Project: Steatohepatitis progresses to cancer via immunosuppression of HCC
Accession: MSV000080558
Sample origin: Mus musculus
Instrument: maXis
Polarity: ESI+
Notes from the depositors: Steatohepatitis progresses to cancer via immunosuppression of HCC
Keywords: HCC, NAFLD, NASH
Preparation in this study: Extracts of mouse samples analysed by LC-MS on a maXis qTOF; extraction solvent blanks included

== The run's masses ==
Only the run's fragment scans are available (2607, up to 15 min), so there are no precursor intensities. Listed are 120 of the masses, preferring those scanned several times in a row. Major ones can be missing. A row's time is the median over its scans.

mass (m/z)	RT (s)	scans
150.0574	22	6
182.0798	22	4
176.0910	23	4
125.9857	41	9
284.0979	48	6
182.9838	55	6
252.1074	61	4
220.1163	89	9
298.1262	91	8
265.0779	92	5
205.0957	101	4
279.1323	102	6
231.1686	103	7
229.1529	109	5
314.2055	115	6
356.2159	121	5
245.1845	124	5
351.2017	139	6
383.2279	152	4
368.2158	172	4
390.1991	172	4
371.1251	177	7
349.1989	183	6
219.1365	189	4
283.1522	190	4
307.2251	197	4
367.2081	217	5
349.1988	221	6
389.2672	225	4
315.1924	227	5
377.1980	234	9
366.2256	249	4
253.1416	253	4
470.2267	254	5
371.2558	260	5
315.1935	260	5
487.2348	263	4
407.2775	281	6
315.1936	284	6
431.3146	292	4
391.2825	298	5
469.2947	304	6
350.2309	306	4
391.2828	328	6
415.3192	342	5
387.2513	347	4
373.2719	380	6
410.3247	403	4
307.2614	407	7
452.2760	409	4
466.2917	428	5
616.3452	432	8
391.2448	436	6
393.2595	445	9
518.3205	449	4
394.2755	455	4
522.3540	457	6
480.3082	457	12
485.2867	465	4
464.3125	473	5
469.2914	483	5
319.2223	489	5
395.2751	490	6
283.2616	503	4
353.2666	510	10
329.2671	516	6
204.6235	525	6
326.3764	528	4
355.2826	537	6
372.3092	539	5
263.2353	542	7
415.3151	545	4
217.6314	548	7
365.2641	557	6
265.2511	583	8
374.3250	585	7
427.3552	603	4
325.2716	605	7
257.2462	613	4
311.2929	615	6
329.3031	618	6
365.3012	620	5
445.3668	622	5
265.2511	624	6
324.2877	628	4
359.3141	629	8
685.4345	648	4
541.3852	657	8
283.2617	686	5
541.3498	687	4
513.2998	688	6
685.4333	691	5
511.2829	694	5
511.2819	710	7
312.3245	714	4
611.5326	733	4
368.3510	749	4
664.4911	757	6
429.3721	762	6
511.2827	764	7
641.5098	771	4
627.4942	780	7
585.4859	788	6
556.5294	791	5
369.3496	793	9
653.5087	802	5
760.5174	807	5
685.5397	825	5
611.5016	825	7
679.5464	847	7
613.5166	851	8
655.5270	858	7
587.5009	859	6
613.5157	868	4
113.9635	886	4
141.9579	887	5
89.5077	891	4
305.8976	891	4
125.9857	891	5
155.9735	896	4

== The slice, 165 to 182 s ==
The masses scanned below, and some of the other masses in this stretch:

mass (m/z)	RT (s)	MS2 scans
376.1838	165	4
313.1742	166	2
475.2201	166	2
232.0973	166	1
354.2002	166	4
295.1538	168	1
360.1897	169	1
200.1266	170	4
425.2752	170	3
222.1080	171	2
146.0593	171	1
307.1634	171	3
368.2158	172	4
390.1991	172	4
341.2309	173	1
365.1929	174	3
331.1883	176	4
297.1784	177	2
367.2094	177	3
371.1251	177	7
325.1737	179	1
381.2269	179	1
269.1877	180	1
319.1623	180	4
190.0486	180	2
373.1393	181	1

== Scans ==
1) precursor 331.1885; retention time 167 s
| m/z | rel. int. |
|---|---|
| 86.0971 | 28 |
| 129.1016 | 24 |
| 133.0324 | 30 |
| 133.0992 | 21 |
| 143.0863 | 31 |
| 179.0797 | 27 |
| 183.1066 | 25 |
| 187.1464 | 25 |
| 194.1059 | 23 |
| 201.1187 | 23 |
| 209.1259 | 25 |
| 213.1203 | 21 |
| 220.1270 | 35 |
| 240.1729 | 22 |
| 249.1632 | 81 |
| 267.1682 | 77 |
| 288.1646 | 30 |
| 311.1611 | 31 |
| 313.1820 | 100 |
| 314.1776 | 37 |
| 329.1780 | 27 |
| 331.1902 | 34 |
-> Small ions: 86.0971 C5H12N+.

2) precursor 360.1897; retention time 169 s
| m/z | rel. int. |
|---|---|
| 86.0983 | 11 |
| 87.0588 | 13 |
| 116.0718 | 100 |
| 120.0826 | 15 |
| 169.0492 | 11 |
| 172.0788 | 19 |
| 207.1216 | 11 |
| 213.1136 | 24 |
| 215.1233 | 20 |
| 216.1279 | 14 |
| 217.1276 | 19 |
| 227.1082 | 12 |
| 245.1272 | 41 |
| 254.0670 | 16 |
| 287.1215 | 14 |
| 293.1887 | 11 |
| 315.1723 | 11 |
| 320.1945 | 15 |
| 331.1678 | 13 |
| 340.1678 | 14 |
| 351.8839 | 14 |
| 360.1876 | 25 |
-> Likely Phe-Pro-Pro, NC(Cc1ccccc1)C(=O)N1CCCC1C(=O)N1CCCC1C(=O)O or a close isomer (C19H25N3O4, [M+H]+). Likely class: Polypeptides. This scan alone may not settle the call.

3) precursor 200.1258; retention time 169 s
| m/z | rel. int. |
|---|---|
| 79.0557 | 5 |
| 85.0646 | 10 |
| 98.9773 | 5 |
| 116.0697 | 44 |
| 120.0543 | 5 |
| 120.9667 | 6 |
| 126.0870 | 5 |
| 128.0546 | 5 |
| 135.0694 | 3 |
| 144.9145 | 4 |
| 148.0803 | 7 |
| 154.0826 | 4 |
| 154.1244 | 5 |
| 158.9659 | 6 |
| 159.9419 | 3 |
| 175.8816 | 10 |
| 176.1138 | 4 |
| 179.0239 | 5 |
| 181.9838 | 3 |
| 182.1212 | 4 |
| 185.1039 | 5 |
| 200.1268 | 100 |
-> The ion is C10H18NO3+. This scan alone may not settle the call.

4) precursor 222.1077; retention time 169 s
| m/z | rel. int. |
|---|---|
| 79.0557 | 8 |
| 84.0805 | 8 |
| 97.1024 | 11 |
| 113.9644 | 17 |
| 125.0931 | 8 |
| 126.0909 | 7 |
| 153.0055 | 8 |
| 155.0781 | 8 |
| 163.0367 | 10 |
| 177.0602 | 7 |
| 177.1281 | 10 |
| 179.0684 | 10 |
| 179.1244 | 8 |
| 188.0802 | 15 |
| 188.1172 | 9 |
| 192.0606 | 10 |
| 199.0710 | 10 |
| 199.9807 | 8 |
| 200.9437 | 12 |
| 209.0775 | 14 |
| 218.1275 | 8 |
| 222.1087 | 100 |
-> Best ion formula, uncertain: C10H17NNaO3+. This ion alone may not settle the call.

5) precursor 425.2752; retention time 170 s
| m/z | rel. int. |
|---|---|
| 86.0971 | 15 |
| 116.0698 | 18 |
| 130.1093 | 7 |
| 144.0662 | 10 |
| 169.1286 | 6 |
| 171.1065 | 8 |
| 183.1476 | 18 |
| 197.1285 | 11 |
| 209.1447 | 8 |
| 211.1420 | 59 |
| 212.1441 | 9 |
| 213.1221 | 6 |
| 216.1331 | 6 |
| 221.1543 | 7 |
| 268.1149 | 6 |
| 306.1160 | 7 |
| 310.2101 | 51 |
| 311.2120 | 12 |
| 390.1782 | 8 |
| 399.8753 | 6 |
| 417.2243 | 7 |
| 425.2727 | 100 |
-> Fragments: 310.2101 C16H28N3O3+, 211.1420 C11H19N2O2+, 197.1285 C10H17N2O2+, 183.1476 C10H19N2O+, 116.0698 C5H10NO2+, 86.0971 C5H12N+. Best ion formula, uncertain: C21H37N4O5+.
Structure candidates for C21H36N4O5 [M+H]+, most likely first: CC(C)CC(N)C(=O)N1CCCC1C(=O)NC(C(=O)N1CCCC1C(=O)O)C(C)C (in silico): 11%; other: 89%

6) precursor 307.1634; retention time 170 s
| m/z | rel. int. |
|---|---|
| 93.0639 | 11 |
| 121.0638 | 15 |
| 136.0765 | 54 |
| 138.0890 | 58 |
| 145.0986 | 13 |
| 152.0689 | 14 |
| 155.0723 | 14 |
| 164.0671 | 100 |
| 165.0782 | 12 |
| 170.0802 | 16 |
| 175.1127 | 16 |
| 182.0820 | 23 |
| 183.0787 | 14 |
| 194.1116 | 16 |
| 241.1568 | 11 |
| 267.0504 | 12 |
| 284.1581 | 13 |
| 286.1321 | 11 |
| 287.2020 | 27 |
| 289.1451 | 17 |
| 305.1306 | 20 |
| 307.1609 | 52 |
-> Best ion formula, uncertain: C16H23N2O4+. This scan alone may not settle the call.

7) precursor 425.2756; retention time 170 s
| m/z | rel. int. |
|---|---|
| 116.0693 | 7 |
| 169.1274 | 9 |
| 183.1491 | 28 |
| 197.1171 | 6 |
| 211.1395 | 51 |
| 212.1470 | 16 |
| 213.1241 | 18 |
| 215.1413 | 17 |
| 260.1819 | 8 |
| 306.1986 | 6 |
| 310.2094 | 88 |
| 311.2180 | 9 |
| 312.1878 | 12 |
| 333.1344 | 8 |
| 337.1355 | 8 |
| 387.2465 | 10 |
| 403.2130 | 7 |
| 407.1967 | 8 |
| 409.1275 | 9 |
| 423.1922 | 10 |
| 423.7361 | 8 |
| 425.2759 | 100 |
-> Best ion formula, uncertain: C21H37N4O5+. This scan alone may not settle the call.

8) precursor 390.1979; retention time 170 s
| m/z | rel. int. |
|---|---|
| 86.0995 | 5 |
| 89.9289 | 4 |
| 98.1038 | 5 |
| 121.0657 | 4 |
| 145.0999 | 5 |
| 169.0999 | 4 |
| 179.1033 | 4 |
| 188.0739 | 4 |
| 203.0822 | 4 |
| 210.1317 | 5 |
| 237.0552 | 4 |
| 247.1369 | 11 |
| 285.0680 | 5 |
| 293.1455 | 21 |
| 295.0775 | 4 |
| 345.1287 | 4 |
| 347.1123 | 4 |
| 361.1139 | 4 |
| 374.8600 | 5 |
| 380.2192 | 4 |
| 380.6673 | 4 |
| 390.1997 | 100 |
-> The ion is C18H29N3NaO5+. This ion alone may not settle the call.

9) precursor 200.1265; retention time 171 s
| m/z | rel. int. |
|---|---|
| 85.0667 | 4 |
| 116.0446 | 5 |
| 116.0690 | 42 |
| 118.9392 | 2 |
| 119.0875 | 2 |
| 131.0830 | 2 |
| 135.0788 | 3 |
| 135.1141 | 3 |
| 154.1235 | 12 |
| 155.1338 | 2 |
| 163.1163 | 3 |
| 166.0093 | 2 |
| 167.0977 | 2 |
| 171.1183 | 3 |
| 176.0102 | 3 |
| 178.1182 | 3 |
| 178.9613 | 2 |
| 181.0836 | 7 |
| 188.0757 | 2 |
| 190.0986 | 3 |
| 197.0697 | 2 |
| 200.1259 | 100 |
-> Peaks explained: 154.1235 C9H16NO+, 135.0788 C9H11O+, 116.0690 C5H10NO2+. C10H18NO3+; most likely C10H17NO3 as [M+H]+. No structure assigned. Likely class: Carboxylic acids and derivatives.
Structure candidates for C10H17NO3 [M+H]+, most likely first: 1-(2-methylbutanoyl)pyrrolidine-2-carboxylic acid, CCC(C)C(=O)N1CCCC1C(=O)O: 14%; other: 86%

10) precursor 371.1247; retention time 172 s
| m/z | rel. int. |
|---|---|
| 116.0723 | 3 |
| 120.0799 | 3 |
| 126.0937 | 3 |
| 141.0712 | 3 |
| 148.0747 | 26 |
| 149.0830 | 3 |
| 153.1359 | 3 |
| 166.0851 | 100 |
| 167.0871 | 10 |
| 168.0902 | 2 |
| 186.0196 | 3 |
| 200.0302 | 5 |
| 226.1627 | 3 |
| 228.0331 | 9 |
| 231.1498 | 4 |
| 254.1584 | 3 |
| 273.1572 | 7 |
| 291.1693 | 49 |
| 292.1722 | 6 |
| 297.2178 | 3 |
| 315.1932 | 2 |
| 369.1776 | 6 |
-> Candidate ion formulas, none certain: C16H23N2O6S+, score 0.13. Losses from the precursor: SO3 to 291.1693.

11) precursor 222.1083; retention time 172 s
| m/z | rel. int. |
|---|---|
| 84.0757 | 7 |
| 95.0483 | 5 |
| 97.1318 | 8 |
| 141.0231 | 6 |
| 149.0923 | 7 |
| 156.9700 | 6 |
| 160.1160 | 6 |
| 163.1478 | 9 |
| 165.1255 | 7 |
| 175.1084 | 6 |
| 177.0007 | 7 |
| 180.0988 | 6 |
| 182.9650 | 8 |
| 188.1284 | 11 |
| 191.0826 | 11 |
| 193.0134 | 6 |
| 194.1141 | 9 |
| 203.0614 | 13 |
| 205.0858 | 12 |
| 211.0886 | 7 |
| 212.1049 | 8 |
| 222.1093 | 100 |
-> Elutes with scan 9, and together they fit one molecule, C10H17NO3, as [M+H]+ there and [M+Na]+ here. The ion is then C10H17NNaO3+.

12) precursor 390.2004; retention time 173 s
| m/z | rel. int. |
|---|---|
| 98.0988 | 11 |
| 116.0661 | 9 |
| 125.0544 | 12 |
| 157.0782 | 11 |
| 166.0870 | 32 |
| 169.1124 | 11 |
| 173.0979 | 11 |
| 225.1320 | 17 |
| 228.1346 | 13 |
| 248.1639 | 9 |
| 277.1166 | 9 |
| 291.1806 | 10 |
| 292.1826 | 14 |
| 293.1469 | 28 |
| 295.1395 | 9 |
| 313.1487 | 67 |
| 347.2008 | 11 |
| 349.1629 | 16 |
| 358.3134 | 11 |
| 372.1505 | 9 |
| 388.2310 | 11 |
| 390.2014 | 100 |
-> Best ion formula, uncertain: C18H29N3NaO5+. This ion alone may not settle the call.

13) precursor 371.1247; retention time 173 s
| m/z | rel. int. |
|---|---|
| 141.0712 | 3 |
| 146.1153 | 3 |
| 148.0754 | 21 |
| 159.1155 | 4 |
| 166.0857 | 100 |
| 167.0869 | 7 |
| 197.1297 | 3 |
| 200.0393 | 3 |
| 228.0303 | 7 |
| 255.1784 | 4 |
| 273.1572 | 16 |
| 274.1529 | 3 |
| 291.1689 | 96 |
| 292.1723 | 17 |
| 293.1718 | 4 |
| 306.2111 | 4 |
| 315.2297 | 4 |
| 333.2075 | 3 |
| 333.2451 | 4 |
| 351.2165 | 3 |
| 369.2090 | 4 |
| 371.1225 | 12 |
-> Candidate ion formulas, none certain: C16H23N2O6S+, score 0.11. Losses from the precursor: SO3 to 291.1689.

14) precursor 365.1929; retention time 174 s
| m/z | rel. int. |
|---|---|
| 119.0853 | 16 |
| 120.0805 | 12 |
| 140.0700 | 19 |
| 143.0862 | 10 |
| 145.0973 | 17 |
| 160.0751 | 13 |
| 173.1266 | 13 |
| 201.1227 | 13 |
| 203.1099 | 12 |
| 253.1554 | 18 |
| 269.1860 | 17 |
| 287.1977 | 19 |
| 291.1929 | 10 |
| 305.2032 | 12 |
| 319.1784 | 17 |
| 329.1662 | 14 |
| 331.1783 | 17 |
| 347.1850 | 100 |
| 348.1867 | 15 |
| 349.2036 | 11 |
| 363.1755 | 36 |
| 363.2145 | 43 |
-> Losses from the precursor: H2O to 347.1850, C2H2O3 to 291.1929. Small ions: 120.0805 C8H10N+, 119.0853 C9H11+.

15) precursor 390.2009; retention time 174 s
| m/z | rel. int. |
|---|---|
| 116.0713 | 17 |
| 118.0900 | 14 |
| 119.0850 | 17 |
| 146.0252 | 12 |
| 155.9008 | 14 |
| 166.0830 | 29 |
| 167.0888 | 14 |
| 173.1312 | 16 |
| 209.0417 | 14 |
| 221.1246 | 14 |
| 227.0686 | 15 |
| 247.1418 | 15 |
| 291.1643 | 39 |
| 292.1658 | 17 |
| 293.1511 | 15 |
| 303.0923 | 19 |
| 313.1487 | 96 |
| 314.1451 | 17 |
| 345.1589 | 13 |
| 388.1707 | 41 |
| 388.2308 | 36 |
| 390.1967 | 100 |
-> Best ion formula, uncertain: C18H29N3NaO5+. This ion alone may not settle the call.

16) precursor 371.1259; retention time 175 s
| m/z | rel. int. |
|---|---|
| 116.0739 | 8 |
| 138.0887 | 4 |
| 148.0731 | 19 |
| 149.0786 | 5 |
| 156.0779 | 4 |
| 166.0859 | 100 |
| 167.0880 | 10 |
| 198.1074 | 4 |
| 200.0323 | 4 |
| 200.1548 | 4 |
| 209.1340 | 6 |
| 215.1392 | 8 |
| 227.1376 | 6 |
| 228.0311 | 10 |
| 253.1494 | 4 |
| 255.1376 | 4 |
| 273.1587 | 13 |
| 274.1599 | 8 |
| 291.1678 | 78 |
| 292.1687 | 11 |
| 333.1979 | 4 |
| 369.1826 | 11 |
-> Candidate ion formulas, none certain: C16H23N2O6S+, score 0.10. Losses from the precursor: SO3 to 291.1678.

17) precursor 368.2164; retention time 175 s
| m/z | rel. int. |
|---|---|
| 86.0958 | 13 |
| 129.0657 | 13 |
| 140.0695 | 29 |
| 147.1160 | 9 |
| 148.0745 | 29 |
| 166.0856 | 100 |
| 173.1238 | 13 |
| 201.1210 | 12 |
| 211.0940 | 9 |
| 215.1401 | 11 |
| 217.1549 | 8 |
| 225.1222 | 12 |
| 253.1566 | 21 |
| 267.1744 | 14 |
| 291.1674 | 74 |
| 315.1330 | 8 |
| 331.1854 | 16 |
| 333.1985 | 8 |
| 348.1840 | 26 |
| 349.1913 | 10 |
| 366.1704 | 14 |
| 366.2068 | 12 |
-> C18H30N3O5+; most likely C18H29N3O5 as [M+H]+. No structure assigned. This scan alone may not settle the call.

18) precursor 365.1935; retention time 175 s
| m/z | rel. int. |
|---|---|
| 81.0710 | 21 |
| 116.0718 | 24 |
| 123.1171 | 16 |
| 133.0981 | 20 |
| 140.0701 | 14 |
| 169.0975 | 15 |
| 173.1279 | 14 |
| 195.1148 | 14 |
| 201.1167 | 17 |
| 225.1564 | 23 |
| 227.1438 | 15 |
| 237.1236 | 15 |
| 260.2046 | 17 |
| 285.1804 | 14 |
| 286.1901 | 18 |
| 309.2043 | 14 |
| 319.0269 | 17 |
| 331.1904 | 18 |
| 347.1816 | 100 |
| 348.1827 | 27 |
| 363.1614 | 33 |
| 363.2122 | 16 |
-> Best ion formula, uncertain: C20H29O6+. This scan alone may not settle the call. Much of the strong signal is not assigned to this ion.

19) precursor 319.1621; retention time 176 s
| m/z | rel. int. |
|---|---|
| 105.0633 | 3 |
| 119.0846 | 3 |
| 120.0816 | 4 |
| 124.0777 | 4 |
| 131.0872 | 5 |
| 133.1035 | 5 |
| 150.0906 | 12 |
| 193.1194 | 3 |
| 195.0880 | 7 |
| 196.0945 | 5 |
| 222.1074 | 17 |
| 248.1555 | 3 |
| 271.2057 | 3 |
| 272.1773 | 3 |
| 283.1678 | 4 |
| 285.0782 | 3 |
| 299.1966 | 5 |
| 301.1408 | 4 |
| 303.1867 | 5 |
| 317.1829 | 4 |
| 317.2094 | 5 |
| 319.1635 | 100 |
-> Best ion formula, uncertain: C17H23N2O4+. This scan alone may not settle the call.

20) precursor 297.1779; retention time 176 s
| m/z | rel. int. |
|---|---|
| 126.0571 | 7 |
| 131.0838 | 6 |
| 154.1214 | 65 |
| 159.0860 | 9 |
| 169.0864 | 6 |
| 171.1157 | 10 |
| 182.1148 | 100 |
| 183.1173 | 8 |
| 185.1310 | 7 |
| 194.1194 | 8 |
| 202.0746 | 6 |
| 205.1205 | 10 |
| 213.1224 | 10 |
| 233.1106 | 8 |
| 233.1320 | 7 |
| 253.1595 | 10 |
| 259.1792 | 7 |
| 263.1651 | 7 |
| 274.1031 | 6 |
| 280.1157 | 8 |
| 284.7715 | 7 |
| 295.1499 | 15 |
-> Best ion formula, uncertain: C15H25N2O4+. This scan alone may not settle the call.

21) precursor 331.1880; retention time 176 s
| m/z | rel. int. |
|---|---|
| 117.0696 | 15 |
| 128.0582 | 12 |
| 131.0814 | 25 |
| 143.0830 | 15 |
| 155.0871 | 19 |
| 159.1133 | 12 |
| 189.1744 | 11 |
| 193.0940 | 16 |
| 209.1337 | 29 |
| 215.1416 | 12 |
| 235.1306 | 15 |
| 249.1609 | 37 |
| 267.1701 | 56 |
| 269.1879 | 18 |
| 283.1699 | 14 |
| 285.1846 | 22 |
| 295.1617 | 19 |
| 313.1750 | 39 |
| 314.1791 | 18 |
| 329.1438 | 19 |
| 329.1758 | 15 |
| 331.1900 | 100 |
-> Fragments: 285.1846 C19H25O2+, 269.1879 C19H25O+, 249.1609 C19H21+, 209.1337 C16H17+. C20H27O4+; most likely C20H26O4 as [M+H]+. No structure assigned.

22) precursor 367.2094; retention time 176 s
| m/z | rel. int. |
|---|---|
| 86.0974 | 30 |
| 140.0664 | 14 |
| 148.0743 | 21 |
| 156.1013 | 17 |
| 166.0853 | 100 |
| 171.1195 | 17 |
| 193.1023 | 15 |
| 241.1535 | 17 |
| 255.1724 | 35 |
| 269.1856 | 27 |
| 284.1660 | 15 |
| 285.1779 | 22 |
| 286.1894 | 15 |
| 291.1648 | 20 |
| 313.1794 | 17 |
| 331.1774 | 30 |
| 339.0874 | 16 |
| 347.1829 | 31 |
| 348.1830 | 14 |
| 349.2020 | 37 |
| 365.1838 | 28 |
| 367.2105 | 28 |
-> Losses from the precursor: H2O to 349.2020, 3 H2O to 313.1794. Small ions: 86.0974 C5H12N+.

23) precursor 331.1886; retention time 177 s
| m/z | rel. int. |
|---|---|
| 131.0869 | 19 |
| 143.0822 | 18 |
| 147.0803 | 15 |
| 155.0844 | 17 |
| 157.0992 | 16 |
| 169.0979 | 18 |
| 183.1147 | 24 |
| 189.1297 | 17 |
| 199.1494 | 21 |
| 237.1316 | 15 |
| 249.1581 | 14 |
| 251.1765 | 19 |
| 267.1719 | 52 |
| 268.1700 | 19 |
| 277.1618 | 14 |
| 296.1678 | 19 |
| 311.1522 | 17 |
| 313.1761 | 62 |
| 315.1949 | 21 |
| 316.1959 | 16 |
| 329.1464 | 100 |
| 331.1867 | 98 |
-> Losses from the precursor: CH2O2 + H2O to 267.1719, C5H8O4 to 199.1494.

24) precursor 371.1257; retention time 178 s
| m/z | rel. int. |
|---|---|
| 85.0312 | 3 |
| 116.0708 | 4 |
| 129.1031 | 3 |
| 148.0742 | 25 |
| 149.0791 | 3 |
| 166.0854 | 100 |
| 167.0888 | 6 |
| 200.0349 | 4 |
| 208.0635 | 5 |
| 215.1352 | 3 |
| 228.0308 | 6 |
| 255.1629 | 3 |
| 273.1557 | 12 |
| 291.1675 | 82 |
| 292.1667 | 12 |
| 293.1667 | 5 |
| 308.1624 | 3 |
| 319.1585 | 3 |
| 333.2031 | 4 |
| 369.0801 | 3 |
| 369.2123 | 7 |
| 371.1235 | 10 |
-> Candidate ion formulas, none certain: C16H23N2O6S+, score 0.12. Losses from the precursor: SO3 to 291.1675.

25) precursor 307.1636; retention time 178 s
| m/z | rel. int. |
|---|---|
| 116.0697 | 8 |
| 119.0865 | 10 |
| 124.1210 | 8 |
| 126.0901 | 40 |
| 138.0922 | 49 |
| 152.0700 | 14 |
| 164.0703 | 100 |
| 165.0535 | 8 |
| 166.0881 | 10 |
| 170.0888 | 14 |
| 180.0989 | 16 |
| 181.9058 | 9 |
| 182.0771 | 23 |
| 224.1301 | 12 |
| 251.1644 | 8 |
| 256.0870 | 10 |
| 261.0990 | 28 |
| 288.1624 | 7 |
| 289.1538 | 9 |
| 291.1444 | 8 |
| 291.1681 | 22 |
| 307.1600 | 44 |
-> Peaks explained: 164.0703 C9H10NO2+, 138.0922 C8H12NO+, 126.0901 C7H12NO+. Best ion formula, uncertain: C16H23N2O4+.

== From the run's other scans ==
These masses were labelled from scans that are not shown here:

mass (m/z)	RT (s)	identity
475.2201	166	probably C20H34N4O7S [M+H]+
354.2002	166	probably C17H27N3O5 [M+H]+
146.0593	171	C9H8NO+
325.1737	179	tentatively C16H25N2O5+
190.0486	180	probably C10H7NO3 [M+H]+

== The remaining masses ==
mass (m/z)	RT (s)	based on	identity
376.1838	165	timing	probably [M+Na]+ of the molecule that gives 354.2002 (C17H27N3O5)
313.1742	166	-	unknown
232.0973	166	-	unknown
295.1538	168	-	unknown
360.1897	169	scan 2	likely Phe-Pro-Pro or an isomer, C19H25N3O4 [M+H]+
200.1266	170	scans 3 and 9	probably C10H17NO3 [M+H]+
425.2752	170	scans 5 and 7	tentatively C21H37N4O5+
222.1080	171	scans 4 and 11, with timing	probably [M+Na]+ of the molecule that gives 200.1266 (C10H17NO3)
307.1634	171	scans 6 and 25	tentatively C16H23N2O4+
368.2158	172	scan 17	probably C18H29N3O5 [M+H]+
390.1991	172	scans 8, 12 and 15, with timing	probably [M+Na]+ of the molecule that gives 368.2158 (C18H29N3O5)
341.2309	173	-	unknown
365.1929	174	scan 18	tentatively C20H29O6+ (the spectrum may be mixed)
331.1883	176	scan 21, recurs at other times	probably C20H26O4 [M+H]+ (perhaps background, or a peak's tail)
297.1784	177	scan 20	tentatively C15H25N2O4+
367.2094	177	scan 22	unknown
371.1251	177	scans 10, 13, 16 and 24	unknown
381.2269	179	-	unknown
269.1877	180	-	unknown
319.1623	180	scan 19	tentatively C17H23N2O4+
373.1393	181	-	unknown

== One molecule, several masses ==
- At 166 s, 2 masses probably come from one molecule, C17H27N3O5: 354.2002 [M+H]+ and 376.1838 [M+Na]+.
- At 170 s, 2 masses probably come from one molecule, C10H17NO3: 200.1266 [M+H]+ and 222.1080 [M+Na]+.
- At 172 s, 2 masses probably come from one molecule, C18H29N3O5: 368.2158 [M+H]+ and 390.1991 [M+Na]+.